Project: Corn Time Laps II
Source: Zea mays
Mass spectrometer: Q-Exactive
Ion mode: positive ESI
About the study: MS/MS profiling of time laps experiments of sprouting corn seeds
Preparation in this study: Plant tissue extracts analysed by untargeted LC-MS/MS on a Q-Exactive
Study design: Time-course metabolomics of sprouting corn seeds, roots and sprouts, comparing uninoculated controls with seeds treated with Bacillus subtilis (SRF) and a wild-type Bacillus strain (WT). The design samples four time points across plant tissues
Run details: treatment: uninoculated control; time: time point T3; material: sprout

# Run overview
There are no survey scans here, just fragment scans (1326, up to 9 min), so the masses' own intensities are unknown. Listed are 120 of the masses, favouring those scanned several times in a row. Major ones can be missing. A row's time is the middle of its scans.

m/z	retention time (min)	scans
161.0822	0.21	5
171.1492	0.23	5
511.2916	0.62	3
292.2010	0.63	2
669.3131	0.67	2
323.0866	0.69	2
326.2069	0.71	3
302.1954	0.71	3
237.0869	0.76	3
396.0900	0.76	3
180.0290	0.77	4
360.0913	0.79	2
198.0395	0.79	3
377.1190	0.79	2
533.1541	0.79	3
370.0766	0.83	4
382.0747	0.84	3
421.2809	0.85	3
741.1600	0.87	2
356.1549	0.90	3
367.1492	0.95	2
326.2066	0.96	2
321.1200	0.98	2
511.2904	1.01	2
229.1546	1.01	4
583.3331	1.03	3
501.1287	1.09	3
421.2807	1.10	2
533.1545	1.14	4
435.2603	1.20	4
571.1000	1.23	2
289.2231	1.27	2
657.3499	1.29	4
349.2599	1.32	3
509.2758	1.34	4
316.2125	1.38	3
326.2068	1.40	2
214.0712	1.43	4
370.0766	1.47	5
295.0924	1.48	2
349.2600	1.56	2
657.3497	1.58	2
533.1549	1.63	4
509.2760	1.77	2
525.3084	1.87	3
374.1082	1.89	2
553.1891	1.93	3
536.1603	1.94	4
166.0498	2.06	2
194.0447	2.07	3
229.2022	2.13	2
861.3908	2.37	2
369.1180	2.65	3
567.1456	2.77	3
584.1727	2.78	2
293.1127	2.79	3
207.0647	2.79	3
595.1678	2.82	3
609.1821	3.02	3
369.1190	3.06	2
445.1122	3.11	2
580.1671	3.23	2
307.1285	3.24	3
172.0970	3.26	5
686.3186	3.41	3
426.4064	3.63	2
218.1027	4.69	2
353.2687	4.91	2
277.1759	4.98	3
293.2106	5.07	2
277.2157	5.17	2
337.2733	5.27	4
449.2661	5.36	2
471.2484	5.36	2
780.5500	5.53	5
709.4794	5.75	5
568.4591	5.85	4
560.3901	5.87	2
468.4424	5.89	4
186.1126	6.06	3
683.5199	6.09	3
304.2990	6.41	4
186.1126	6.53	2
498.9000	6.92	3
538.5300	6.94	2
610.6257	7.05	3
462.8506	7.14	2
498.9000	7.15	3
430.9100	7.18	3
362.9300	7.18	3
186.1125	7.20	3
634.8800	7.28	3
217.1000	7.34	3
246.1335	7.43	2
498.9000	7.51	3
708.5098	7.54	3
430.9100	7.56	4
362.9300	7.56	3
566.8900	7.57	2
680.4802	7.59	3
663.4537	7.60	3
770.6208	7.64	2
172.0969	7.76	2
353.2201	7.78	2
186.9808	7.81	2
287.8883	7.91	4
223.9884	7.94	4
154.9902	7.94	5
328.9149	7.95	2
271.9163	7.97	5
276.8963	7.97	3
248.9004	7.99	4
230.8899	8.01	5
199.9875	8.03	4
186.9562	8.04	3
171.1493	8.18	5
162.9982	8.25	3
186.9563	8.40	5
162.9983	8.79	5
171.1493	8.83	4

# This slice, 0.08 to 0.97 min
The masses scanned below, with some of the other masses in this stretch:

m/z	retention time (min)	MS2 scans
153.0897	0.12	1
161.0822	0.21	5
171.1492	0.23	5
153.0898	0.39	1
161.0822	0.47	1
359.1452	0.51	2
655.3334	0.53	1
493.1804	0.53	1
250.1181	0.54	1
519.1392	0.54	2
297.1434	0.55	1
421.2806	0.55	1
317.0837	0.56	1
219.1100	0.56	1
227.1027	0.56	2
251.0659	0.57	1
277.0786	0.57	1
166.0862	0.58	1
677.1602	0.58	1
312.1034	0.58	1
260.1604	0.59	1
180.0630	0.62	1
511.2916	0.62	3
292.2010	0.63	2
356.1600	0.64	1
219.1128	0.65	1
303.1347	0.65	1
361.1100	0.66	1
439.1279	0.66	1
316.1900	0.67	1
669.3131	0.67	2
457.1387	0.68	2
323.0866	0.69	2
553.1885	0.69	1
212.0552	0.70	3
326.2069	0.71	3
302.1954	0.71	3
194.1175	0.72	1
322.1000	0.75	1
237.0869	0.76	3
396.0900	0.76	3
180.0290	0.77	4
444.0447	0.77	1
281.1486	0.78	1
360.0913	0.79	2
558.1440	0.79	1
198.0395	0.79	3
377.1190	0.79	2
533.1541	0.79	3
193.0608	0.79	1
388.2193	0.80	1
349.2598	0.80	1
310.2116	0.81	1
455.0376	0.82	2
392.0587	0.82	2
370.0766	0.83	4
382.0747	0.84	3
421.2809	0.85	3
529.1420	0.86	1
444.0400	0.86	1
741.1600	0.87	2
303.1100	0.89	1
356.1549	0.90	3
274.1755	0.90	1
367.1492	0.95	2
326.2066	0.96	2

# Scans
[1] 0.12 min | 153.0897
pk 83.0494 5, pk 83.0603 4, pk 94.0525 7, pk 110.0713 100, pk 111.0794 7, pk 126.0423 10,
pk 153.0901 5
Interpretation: Ion C9H13O2+, likely [M+H]+ of C9H12O2; structure open.

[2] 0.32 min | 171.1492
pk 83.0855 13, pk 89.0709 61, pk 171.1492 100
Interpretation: Ion C9H19N2O+, likely [M+H]+ of C9H18N2O; structure open.
Peaks:
  83.0855 C6H11+ (loss of C3H8N2O)
  89.0709 C3H9N2O+ (loss of C6H10)
  171.1492 C9H19N2O+ (precursor)
Candidates for C9H18N2O [M+H]+, with the chance of each:
  2-amino-N-cyclohexylpropanamide, CC(N)C(=O)NC1CCCCC1, p=4%
  2-(methylamino)-N-(1-methylcyclopentyl)acetamide, CNCC(=O)NC1(C)CCCC1, p=4%
  1-Cyclohexyl-3-ethylurea, CCNC(=O)NC1CCCCC1, p=4%
  something else, p=88%

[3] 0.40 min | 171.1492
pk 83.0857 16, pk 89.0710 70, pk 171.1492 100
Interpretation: Ion C9H19N2O+, likely [M+H]+ of C9H18N2O; structure open.
Peaks:
  83.0857 C6H11+ (loss of C3H8N2O)
  89.0710 C3H9N2O+ (loss of C6H10)
  171.1492 C9H19N2O+ (precursor)
Candidates for C9H18N2O [M+H]+, with the chance of each:
  2-amino-N-cyclohexylpropanamide, CC(N)C(=O)NC1CCCCC1, p=4%
  2-(methylamino)-N-(1-methylcyclopentyl)acetamide, CNCC(=O)NC1(C)CCCC1, p=4%
  1-Cyclohexyl-3-ethylurea, CCNC(=O)NC1CCCCC1, p=4%
  something else, p=88%

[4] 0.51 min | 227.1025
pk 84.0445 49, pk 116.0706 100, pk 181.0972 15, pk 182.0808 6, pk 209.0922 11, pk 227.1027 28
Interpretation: Tentatively PyroGlu-Pro, O=C1CCC(C(=O)N2CCCC2C(=O)O)N1 or a related isomer (C10H14N2O4, [M+H]+). Likely class: Carboxylic acids and derivatives.
Peaks:
  84.0445 C4H6NO+ (loss of C6H9NO3)
  116.0706 C5H10NO2+ (loss of C5H5NO2)
  181.0972 C9H13N2O2+ (loss of CH2O2)
  182.0808 C9H12NO3+ (loss of CH3NO)
  209.0922 C10H13N2O3+ (loss of H2O)
  227.1027 C10H15N2O4+ (precursor)

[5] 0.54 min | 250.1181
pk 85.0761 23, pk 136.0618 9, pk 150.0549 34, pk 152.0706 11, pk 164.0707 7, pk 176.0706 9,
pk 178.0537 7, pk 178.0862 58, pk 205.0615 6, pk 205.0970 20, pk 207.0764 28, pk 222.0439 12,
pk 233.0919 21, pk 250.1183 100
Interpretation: Ion formula probably C12H16N3O3+. This scan alone may not settle the call.
Peaks:
  85.0761 C4H9N2+ (loss of C8H7NO3)
  150.0549 C8H8NO2+ (loss of C4H8N2O)
  152.0706 C8H10NO2+ (loss of C4H6N2O)
  164.0707 C9H10NO2+ (loss of C3H6N2O)
  176.0706 C10H10NO2+ (loss of C2H6N2O)
  178.0862 C10H12NO2+ (loss of C2H4N2O)
  205.0615 C10H9N2O3+ (loss of C2H7N)
  205.0970 C11H13N2O2+ (loss of CH3NO)
  207.0764 C10H11N2O3+ (loss of C2H5N)
  233.0919 C12H13N2O3+ (loss of NH3)
  250.1183 C12H16N3O3+ (precursor)

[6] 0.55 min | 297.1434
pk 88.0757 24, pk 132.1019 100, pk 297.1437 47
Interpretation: Ion formula probably C12H22N2NaO5+. This ion alone may not settle the call.
Peaks:
  88.0757 C4H10NO+
  132.1019 C6H14NO2+ (loss of C6H8NNaO3)
  297.1437 C12H22N2NaO5+ (precursor)

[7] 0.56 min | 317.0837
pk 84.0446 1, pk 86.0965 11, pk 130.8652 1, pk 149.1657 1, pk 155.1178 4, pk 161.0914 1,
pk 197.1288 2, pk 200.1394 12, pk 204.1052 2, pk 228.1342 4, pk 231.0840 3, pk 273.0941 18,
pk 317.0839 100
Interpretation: Neutral losses: CO2 to 273.0941, C3H2O3 to 231.0840. Fragments with one fitting formula: 161.0914 C6H13N2O3+, 86.0965 C5H12N+, 84.0446 C4H6NO+. Commonly read as 86.0965 (leucine or isoleucine immonium), though other structures fit. No confident formula. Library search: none.

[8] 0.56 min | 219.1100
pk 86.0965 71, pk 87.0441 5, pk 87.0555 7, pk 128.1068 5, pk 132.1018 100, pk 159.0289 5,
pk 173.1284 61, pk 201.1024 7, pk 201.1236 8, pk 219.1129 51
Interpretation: Fragments with one fitting formula: 87.0555 C3H7N2O+, 87.0441 C4H7O2+, 86.0965 C5H12N+. Commonly read as 86.0965 (leucine or isoleucine immonium), though other structures fit. No confident formula. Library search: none.

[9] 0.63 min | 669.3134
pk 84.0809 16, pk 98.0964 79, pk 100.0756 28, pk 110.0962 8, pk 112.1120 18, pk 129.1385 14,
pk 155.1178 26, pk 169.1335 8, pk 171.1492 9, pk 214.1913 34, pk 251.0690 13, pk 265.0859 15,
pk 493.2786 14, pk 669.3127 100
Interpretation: Ion C34H45N4O10+, likely [M+H]+ of C34H44N4O10; structure open.
Peaks:
  84.0809 C5H10N+
  98.0964 C6H12N+
  100.0756 C5H10NO+
  110.0962 C7H12N+
  112.1120 C7H14N+
  129.1385 C7H17N2+
  155.1178 C8H15N2O+
  169.1335 C9H17N2O+
  171.1492 C9H19N2O+
  214.1913 C11H24N3O+
  251.0690 C14H9N3O2+•
  265.0859 C17H13O3+
  669.3127 C34H45N4O10+ (precursor)

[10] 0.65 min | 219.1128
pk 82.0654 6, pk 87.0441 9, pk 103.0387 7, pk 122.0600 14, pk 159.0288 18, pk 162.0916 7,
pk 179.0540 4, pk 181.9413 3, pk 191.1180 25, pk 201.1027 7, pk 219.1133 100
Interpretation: Ion formula C12H15N2O2+; adduct and structure open.
Peaks:
  82.0654 C5H8N+ (loss of C7H7NO2)
  87.0441 C4H7O2+ (loss of C8H8N2)
  122.0600 C7H8NO+ (loss of C5H7NO)
  162.0916 C10H12NO+ (loss of C2H3NO)
  191.1180 C11H15N2O+ (loss of CO)
  201.1027 C12H13N2O+ (loss of H2O)
  219.1133 C12H15N2O2+ (precursor)

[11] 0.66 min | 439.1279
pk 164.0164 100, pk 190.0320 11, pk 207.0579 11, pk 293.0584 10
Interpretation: Ion C18H23N4O7S+, likely [M+H]+ of C18H22N4O7S; structure open. Likely class: Carboxylic acids and derivatives.
Peaks:
  164.0164 C8H6NOS+
  190.0320 C10H8NOS+
  207.0579 C10H11N2OS+
  293.0584 C13H13N2O4S+ (loss of C5H10N2O3)

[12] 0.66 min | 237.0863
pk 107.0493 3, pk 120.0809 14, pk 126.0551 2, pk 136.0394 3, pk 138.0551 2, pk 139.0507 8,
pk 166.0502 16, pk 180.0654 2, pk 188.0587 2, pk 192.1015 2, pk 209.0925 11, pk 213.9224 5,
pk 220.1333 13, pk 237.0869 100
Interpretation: Ion formula C11H13N2O4+; adduct and structure open. This scan alone may not settle the call.
Peaks:
  107.0493 C7H7O+ (loss of C4H6N2O3)
  120.0809 C8H10N+ (loss of C3H3NO4)
  126.0551 C6H8NO2+ (loss of C5H5NO2)
  136.0394 C7H6NO2+ (loss of C4H7NO2)
  138.0551 C7H8NO2+ (loss of C4H5NO2)
  139.0507 C6H7N2O2+ (loss of C5H6O2)
  166.0502 C8H8NO3+ (loss of C3H5NO)
  180.0654 C9H10NO3+ (loss of C2H3NO)
  209.0925 C10H13N2O3+ (loss of CO)
  237.0869 C11H13N2O4+ (precursor)

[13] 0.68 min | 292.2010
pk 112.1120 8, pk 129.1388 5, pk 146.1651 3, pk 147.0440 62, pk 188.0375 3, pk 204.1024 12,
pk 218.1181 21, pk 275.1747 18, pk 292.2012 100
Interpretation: Tentatively p-Coumaroyl spermidine, NCCCNCCCCNC(=O)C=Cc1ccc(O)cc1 (C16H25N3O2, [M+H]+). Likely class: Benzene and substituted derivatives.
Peaks:
  112.1120 C7H14N+ (loss of C9H12N2O2)
  129.1388 C7H17N2+ (loss of C9H9NO2)
  146.1651 C7H20N3+ (loss of C9H6O2)
  147.0440 C9H7O2+ (loss of C7H19N3)
  204.1024 C12H14NO2+ (loss of C4H12N2)
  218.1181 C13H16NO2+ (loss of C3H10N2)
  275.1747 C16H23N2O2+ (loss of NH3)
  292.2012 C16H26N3O2+ (precursor)
Candidates for C16H25N3O2 [M+H]+, with the chance of each:
  p-Coumaroyl spermidine, NCCCNCCCCNC(=O)C=Cc1ccc(O)cc1, p=69%
  something else, p=31%

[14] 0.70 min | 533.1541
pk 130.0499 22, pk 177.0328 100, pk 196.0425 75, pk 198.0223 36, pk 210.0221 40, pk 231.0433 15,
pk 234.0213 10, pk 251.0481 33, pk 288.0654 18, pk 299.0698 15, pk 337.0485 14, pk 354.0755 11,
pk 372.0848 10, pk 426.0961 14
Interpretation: Ion C20H29N4O11S+, likely [M+H]+ of C20H28N4O11S; structure open. Likely class: Carboxylic acids and derivatives.
Peaks:
  130.0499 C5H8NO3+
  196.0425 C9H10NO2S+
  198.0223 C8H8NO3S+
  210.0221 C9H8NO3S+
  299.0698 C12H15N2O5S+
  337.0485 C14H13N2O6S+ (loss of C6H16N2O5)
  354.0755 C14H16N3O6S+ (loss of C6H13NO5)
  372.0848 C14H18N3O7S+ (loss of C6H11NO4)
  426.0961 C17H20N3O8S+ (loss of C3H9NO3)

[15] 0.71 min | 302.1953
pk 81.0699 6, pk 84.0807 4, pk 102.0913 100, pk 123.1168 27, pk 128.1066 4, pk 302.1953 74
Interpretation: Tentatively CC1(C)CC(OC(=O)CCC(=O)O)CC(C)(C)N1CCO (C15H27NO5, [M+H]+).
Peaks:
  81.0699 C6H9+
  84.0807 C5H10N+
  102.0913 C5H12NO+
  123.1168 C9H15+ (loss of C6H13NO5)
  128.1066 C7H14NO+ (loss of C8H14O4)
  302.1953 C15H28NO5+ (precursor)
Candidates for C15H27NO5 [M+H]+, with the chance of each:
  CC1(C)CC(OC(=O)CCC(=O)O)CC(C)(C)N1CCO, p=66%
  CC1(C)CC(O)CC(C)(C)N1CCOC(=O)CCC(=O)O, p=5%
  CCON1C(C)(C)CC(OC(=O)CCC(=O)O)CC1(C)C, p=4%
  CC(O)N1C(C)(C)CC(OC(=O)CCC(=O)O)CC1(C)C, p=3%
  something else, p=22%

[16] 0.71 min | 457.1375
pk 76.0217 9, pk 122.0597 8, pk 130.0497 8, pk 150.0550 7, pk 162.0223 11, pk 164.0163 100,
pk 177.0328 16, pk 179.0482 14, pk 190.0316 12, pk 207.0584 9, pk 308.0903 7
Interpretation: Ion formula probably C18H25N4O8S+.
Peaks:
  76.0217 C2H6NS+
  122.0597 C7H8NO+
  130.0497 C5H8NO3+
  150.0550 C8H8NO2+
  162.0223 C5H8NO3S+
  164.0163 C8H6NOS+
  207.0584 C10H11N2OS+
  308.0903 C10H18N3O6S+ (loss of C8H7NO2)
Candidates for C18H24N4O8S [M+H]+, with the chance of each:
  NC(CCC(=O)NC(CSC(Cc1ccc(O)cc1)=NO)C(=O)NCC(=O)O)C(=O)O, p=5%
  NC(CCC(=O)NC(CSC(O)CC(=O)c1cccnc1)C(=O)NCC(=O)O)C(=O)O (in silico), p=5%
  something else, p=90%

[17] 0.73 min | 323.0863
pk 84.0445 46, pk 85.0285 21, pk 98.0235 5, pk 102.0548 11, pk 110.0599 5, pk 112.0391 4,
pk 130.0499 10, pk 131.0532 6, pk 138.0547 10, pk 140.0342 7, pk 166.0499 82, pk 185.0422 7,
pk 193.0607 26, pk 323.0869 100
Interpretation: Fragments with one fitting formula: 140.0342 C6H6NO3+, 130.0499 C5H8NO3+, 112.0391 C5H6NO2+, 102.0548 C4H8NO2+, 98.0235 C4H4NO2+, 85.0285 C4H5O2+, 84.0445 C4H6NO+. Commonly read as 84.0445 (glutamate or glutamine fragment), though other structures fit. Candidate ion formulas, none certain: C14H15N2O7+ 0.13. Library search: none.

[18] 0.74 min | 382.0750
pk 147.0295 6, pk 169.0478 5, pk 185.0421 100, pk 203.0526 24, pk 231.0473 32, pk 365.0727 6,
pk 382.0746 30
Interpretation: Ion C14H17NNaO10+, likely [M+Na]+ of C14H17NO10; structure open. This ion alone may not settle the call.
Peaks:
  147.0295 C5H7O5+
  169.0478 C6H10NaO4+
  185.0421 C6H10NaO5+ (loss of C8H7NO5)
  203.0526 C6H12NaO6+ (loss of C8H5NO4)
  231.0473 C7H12NaO7+ (loss of C7H5NO3)
  382.0746 C14H17NNaO10+ (precursor)

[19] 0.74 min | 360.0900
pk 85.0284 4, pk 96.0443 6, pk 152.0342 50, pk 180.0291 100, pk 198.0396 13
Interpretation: Candidate ion formulas, none certain: C18H18NO5S+ 0.84; C12H17F3NO8+ 0.15. Top candidate: [M+H]+ of C18H17NO5S. Assuming C18H18NO5S+: assigned ions: 198.0396 C8H8NO5+, 180.0291 C8H6NO4+, 152.0342 C7H6NO3+, 96.0443 C5H6NO+, 85.0284 C4H5O2+. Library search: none.

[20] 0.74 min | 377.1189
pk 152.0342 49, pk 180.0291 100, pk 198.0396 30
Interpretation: Appears at about the same time as scan 18, and the two masses fit one molecule, C14H17NO10, as [M+Na]+ there and [M+NH4]+ here. The ion is then C14H21N2O10+.
Peaks:
  152.0342 C7H6NO3+
  180.0291 C8H6NO4+ (loss of C6H15NO6)
  198.0396 C8H8NO5+ (loss of C6H13NO5)

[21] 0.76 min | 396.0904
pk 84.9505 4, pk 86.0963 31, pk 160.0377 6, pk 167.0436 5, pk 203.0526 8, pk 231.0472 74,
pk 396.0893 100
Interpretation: Likely DIMBOA + O-Hex, COc1ccc2c(c1)OC(OC1OC(CO)C(O)C(O)C1O)C(=O)N2O or a close isomer (C15H19NO10, [M+Na]+). This scan alone may not settle the call.
Peaks:
  86.0963 C5H12N+
  160.0377 C7H7NNaO2+
  203.0526 C6H12NaO6+ (loss of C9H7NO4)
  231.0472 C7H12NaO7+ (loss of C8H7NO3)
  396.0893 C15H19NNaO10+ (precursor)

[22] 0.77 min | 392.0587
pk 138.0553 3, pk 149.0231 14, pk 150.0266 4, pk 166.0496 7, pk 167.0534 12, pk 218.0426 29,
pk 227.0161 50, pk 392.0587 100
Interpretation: Ion formula probably C15H15NNaO10+.
Peaks:
  138.0553 C7H8NO2+
  149.0231 C8H5O3+
  166.0496 C8H8NO3+
  218.0426 C9H9NNaO4+ (loss of C6H6O6)
  227.0161 C7H8NaO7+ (loss of C8H7NO3)
  392.0587 C15H15NNaO10+ (precursor)

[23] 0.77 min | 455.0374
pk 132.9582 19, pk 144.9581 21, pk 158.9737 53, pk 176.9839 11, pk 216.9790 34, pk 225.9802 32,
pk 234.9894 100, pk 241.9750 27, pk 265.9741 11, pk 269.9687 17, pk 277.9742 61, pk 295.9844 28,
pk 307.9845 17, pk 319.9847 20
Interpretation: Likely inorganic or metal-containing ion.

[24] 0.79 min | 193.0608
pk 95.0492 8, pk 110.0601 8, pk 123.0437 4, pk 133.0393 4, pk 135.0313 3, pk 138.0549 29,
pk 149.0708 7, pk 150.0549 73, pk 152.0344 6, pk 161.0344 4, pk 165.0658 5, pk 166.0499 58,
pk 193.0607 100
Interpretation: Ion formula C9H9N2O3+; adduct and structure open.
Peaks:
  95.0492 C6H7O+ (loss of C3H2N2O2)
  110.0601 C6H8NO+ (loss of C3HNO2)
  123.0437 C7H7O2+ (loss of C2H2N2O)
  133.0393 C7H5N2O+ (loss of C2H4O2)
  138.0549 C7H8NO2+ (loss of C2HNO)
  149.0708 C8H9N2O+ (loss of CO2)
  150.0549 C8H8NO2+ (loss of HNCO)
  152.0344 C7H6NO3+ (loss of C2H3N)
  161.0344 C8H5N2O2+ (loss of CH4O)
  165.0658 C8H9N2O2+ (loss of CO)
  166.0499 C8H8NO3+ (loss of HCN)
  193.0607 C9H9N2O3+ (precursor)

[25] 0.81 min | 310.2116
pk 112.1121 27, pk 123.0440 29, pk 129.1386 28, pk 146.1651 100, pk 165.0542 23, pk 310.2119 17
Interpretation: Fragments with one fitting formula: 146.1651 C7H20N3+, 129.1386 C7H17N2+, 123.0440 C7H7O2+, 112.1121 C7H14N+. Candidate ion formulas, none certain: C16H28N3O3+ 0.37. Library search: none.

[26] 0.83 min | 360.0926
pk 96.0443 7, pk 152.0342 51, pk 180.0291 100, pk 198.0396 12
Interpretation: Ion formula C14H18NO10+; adduct and structure open.
Peaks:
  96.0443 C5H6NO+
  152.0342 C7H6NO3+
  180.0291 C8H6NO4+ (loss of C6H12O6)
  198.0396 C8H8NO5+ (loss of C6H10O5)

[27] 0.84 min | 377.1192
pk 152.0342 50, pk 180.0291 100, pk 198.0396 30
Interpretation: Comes out with scan 18, and together they fit one molecule, C14H17NO10, as [M+Na]+ there and [M+NH4]+ here. The ion is then C14H21N2O10+.
Peaks:
  152.0342 C7H6NO3+
  180.0291 C8H6NO4+ (loss of C6H15NO6)
  198.0396 C8H8NO5+ (loss of C6H13NO5)
Candidates for C14H17NO10 [M+NH4]+, with the chance of each:
  TRIBOA-glucoside, O=C1C(OC2OC(CO)C(O)C(O)C2O)Oc2cc(O)ccc2N1O, p=38%
  Triglochinin, N#CC(OC1OC(CO)C(O)C(O)C1O)=C(C=CC(=O)O)CC(=O)O, p=3%
  something else, p=59%

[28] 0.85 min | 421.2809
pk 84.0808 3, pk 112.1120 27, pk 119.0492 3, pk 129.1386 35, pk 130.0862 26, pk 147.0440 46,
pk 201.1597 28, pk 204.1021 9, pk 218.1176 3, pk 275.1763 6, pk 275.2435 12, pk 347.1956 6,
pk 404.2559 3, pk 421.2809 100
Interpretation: Ion C22H37N4O4+, likely [M+H]+ of C22H36N4O4; structure open.
Peaks:
  84.0808 C5H10N+
  112.1120 C7H14N+
  119.0492 C8H7O+
  129.1386 C7H17N2+
  130.0862 C6H12NO2+
  147.0440 C9H7O2+
  201.1597 C10H21N2O2+
  204.1021 C12H14NO2+
  218.1176 C13H16NO2+
  275.1763 C16H23N2O2+ (loss of C6H14N2O2)
  275.2435 C13H31N4O2+ (loss of C9H6O2)
  347.1956 C19H27N2O4+ (loss of C3H10N2)
  404.2559 C22H34N3O4+ (loss of NH3)
  421.2809 C22H37N4O4+ (precursor)

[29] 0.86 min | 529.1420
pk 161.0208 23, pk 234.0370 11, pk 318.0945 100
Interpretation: Candidate ion formulas, none certain: C23H26N2NaO11+ 0.09. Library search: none.

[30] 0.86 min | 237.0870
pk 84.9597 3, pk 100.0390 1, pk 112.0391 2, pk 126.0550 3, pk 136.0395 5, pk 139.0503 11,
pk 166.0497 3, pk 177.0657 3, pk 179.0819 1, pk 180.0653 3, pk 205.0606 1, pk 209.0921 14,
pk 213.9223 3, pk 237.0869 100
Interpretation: Ion formula C11H13N2O4+; adduct and structure open.
Peaks:
  100.0390 C4H6NO2+ (loss of C7H7NO2)
  112.0391 C5H6NO2+ (loss of C6H7NO2)
  126.0550 C6H8NO2+ (loss of C5H5NO2)
  136.0395 C7H6NO2+ (loss of C4H7NO2)
  139.0503 C6H7N2O2+ (loss of C5H6O2)
  166.0497 C8H8NO3+ (loss of C3H5NO)
  177.0657 C9H9N2O2+ (loss of C2H4O2)
  179.0819 C9H11N2O2+ (loss of C2H2O2)
  180.0653 C9H10NO3+ (loss of C2H3NO)
  205.0606 C10H9N2O3+ (loss of CH4O)
  209.0921 C10H13N2O3+ (loss of CO)
  237.0869 C11H13N2O4+ (precursor)

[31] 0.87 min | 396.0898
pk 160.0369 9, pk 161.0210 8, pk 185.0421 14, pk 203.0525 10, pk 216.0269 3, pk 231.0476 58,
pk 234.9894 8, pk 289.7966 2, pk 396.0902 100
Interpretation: Likely DIMBOA + O-Hex, COc1ccc2c(c1)OC(OC1OC(CO)C(O)C(O)C1O)C(=O)N2O or a close isomer (C15H19NO10, [M+Na]+). Likely class: Organooxygen compounds.
Peaks:
  160.0369 C7H7NNaO2+
  161.0210 C7H6NaO3+
  185.0421 C6H10NaO5+
  203.0525 C6H12NaO6+ (loss of C9H7NO4)
  216.0269 C9H7NNaO4+ (loss of C6H12O6)
  231.0476 C7H12NaO7+ (loss of C8H7NO3)
  396.0902 C15H19NNaO10+ (precursor)

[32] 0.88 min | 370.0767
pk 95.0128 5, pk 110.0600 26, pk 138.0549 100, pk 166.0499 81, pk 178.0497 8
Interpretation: Ion formula C15H16NO10+; adduct and structure open.
Peaks:
  95.0128 C5H3O2+
  110.0600 C6H8NO+
  138.0549 C7H8NO2+
  166.0499 C8H8NO3+
  178.0497 C9H8NO3+ (loss of C6H8O7)

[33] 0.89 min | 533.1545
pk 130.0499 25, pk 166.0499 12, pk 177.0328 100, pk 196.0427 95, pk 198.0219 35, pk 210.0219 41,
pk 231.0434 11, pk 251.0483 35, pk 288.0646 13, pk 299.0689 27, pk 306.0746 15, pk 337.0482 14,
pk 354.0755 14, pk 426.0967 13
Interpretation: Ion C20H29N4O11S+, likely [M+H]+ of C20H28N4O11S; structure open.
Peaks:
  130.0499 C5H8NO3+
  166.0499 C8H8NO3+
  196.0427 C9H10NO2S+
  198.0219 C8H8NO3S+
  210.0219 C9H8NO3S+
  299.0689 C12H15N2O5S+
  306.0746 C10H16N3O6S+
  337.0482 C14H13N2O6S+ (loss of C6H16N2O5)
  354.0755 C14H16N3O6S+ (loss of C6H13NO5)
  426.0967 C17H20N3O8S+ (loss of C3H9NO3)

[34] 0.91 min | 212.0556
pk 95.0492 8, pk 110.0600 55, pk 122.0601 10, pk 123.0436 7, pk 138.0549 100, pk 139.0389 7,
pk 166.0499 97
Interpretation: [M+H]+ of C9H9NO5, probably DIMBOA, COc1ccc2c(c1)OC(O)C(=O)N2O. Likely class: Benzoxazines.
Peaks:
  95.0492 C6H7O+ (loss of C3H3NO4)
  110.0600 C6H8NO+ (loss of C3H2O4)
  122.0601 C7H8NO+ (loss of C2H2O4)
  123.0436 C7H7O2+ (loss of C2H3NO3)
  138.0549 C7H8NO2+ (loss of C2H2O3)
  139.0389 C7H7O3+ (loss of C2H3NO2)
  166.0499 C8H8NO3+ (loss of CH2O2)
Candidates for C9H9NO5 [M+H]+, with the chance of each:
  DIMBOA, COc1ccc2c(c1)OC(O)C(=O)N2O, p=78%
  something else, p=22%

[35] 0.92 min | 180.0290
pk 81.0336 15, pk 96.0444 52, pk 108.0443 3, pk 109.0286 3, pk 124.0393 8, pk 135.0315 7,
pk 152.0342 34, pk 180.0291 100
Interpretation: Ion formula C8H6NO4+; adduct and structure open.
Peaks:
  81.0336 C5H5O+ (loss of C3HNO3)
  96.0444 C5H6NO+ (loss of C3O3)
  108.0443 C6H6NO+ (loss of C2O3)
  109.0286 C6H5O2+ (loss of C2HNO2)
  124.0393 C6H6NO2+ (loss of C2O2)
  135.0315 C7H5NO2+•
  152.0342 C7H6NO3+ (loss of CO)
  180.0291 C8H6NO4+ (precursor)
Candidates for C8H5NO4 [M+H]+, with the chance of each:
  7-hydroxy-4H-1,4-benzoxazine-2,3-dione, O=c1[nH]c2ccc(O)cc2oc1=O, p=28%
  something else, p=72%

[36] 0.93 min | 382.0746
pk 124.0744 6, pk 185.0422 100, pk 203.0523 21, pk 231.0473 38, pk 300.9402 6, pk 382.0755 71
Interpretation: Ion C14H17NNaO10+, likely [M+Na]+ of C14H17NO10; structure open. This ion alone may not settle the call.
Peaks:
  185.0422 C6H10NaO5+ (loss of C8H7NO5)
  203.0523 C6H12NaO6+ (loss of C8H5NO4)
  231.0473 C7H12NaO7+ (loss of C7H5NO3)
  382.0755 C14H17NNaO10+ (precursor)

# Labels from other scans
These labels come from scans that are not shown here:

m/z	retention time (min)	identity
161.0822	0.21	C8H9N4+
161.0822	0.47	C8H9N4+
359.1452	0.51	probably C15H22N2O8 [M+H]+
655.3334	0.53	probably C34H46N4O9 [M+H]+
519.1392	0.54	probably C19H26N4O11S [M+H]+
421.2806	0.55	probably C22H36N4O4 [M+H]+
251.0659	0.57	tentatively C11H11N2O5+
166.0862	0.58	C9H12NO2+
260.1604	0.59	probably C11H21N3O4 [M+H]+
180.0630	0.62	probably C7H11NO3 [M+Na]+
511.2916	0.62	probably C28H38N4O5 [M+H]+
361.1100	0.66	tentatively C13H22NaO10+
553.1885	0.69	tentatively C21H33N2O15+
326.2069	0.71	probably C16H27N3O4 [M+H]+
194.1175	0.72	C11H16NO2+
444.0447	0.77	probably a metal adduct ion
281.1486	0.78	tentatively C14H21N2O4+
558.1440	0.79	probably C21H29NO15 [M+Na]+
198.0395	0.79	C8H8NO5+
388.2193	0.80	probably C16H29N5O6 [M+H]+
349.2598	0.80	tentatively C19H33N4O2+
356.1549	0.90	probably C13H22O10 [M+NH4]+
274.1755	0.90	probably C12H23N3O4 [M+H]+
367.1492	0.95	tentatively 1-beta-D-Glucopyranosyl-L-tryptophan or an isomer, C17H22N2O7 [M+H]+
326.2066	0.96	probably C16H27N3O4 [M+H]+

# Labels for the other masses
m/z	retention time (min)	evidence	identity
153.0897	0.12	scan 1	probably C9H12O2 [M+H]+
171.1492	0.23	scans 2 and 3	probably C9H18N2O [M+H]+
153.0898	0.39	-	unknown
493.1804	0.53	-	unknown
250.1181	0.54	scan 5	tentatively C12H16N3O3+
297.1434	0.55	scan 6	tentatively C12H22N2NaO5+
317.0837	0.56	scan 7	unknown
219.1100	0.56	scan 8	unknown
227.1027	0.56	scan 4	tentatively PyroGlu-Pro or an isomer, C10H14N2O4 [M+H]+
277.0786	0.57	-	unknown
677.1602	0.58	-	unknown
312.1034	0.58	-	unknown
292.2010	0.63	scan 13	tentatively p-Coumaroyl spermidine, C16H25N3O2 [M+H]+
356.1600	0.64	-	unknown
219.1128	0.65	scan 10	C12H15N2O2+
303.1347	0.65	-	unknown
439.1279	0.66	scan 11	probably C18H22N4O7S [M+H]+
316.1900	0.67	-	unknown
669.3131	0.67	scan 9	probably C34H44N4O10 [M+H]+
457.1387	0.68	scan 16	tentatively C18H25N4O8S+
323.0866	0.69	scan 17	unknown
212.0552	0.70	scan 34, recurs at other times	likely DIMBOA, C9H9NO5 [M+H]+ (perhaps background, or a peak's tail)
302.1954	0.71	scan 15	tentatively CC1(C)CC(OC(=O)CCC(=O)O)CC(C)(C)N1CCO, C15H27NO5 [M+H]+, usually a lab contaminant
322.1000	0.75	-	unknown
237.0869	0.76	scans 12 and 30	probably C11H13N2O4+
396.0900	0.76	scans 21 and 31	likely DIMBOA + O-Hex or an isomer, C15H19NO10 [M+Na]+
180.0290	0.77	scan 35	C8H6NO4+
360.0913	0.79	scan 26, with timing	probably [M+H]+ of the molecule that gives 377.1190 (C14H17NO10)
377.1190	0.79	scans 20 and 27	probably C14H17NO10 [M+NH4]+
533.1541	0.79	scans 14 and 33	probably C20H28N4O11S [M+H]+
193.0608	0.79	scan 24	C9H9N2O3+
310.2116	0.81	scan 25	unknown
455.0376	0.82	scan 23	probably an inorganic or metal-containing ion
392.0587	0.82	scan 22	tentatively C15H15NNaO10+
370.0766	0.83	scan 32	C15H16NO10+
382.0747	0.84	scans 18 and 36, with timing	probably [M+Na]+ of the molecule that gives 377.1190 (C14H17NO10)
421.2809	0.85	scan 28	probably C22H36N4O4 [M+H]+
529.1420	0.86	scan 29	unknown
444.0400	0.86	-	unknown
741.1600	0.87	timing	probably [2M+Na]+ of the molecule that gives 377.1190 (C14H17NO10)
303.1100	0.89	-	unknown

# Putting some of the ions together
- At 0.79 min, 4 masses probably come from one molecule, C14H17NO10: 377.1190 [M+NH4]+, 360.0913 [M+H]+, 382.0747 [M+Na]+ and 741.1600 [2M+Na]+.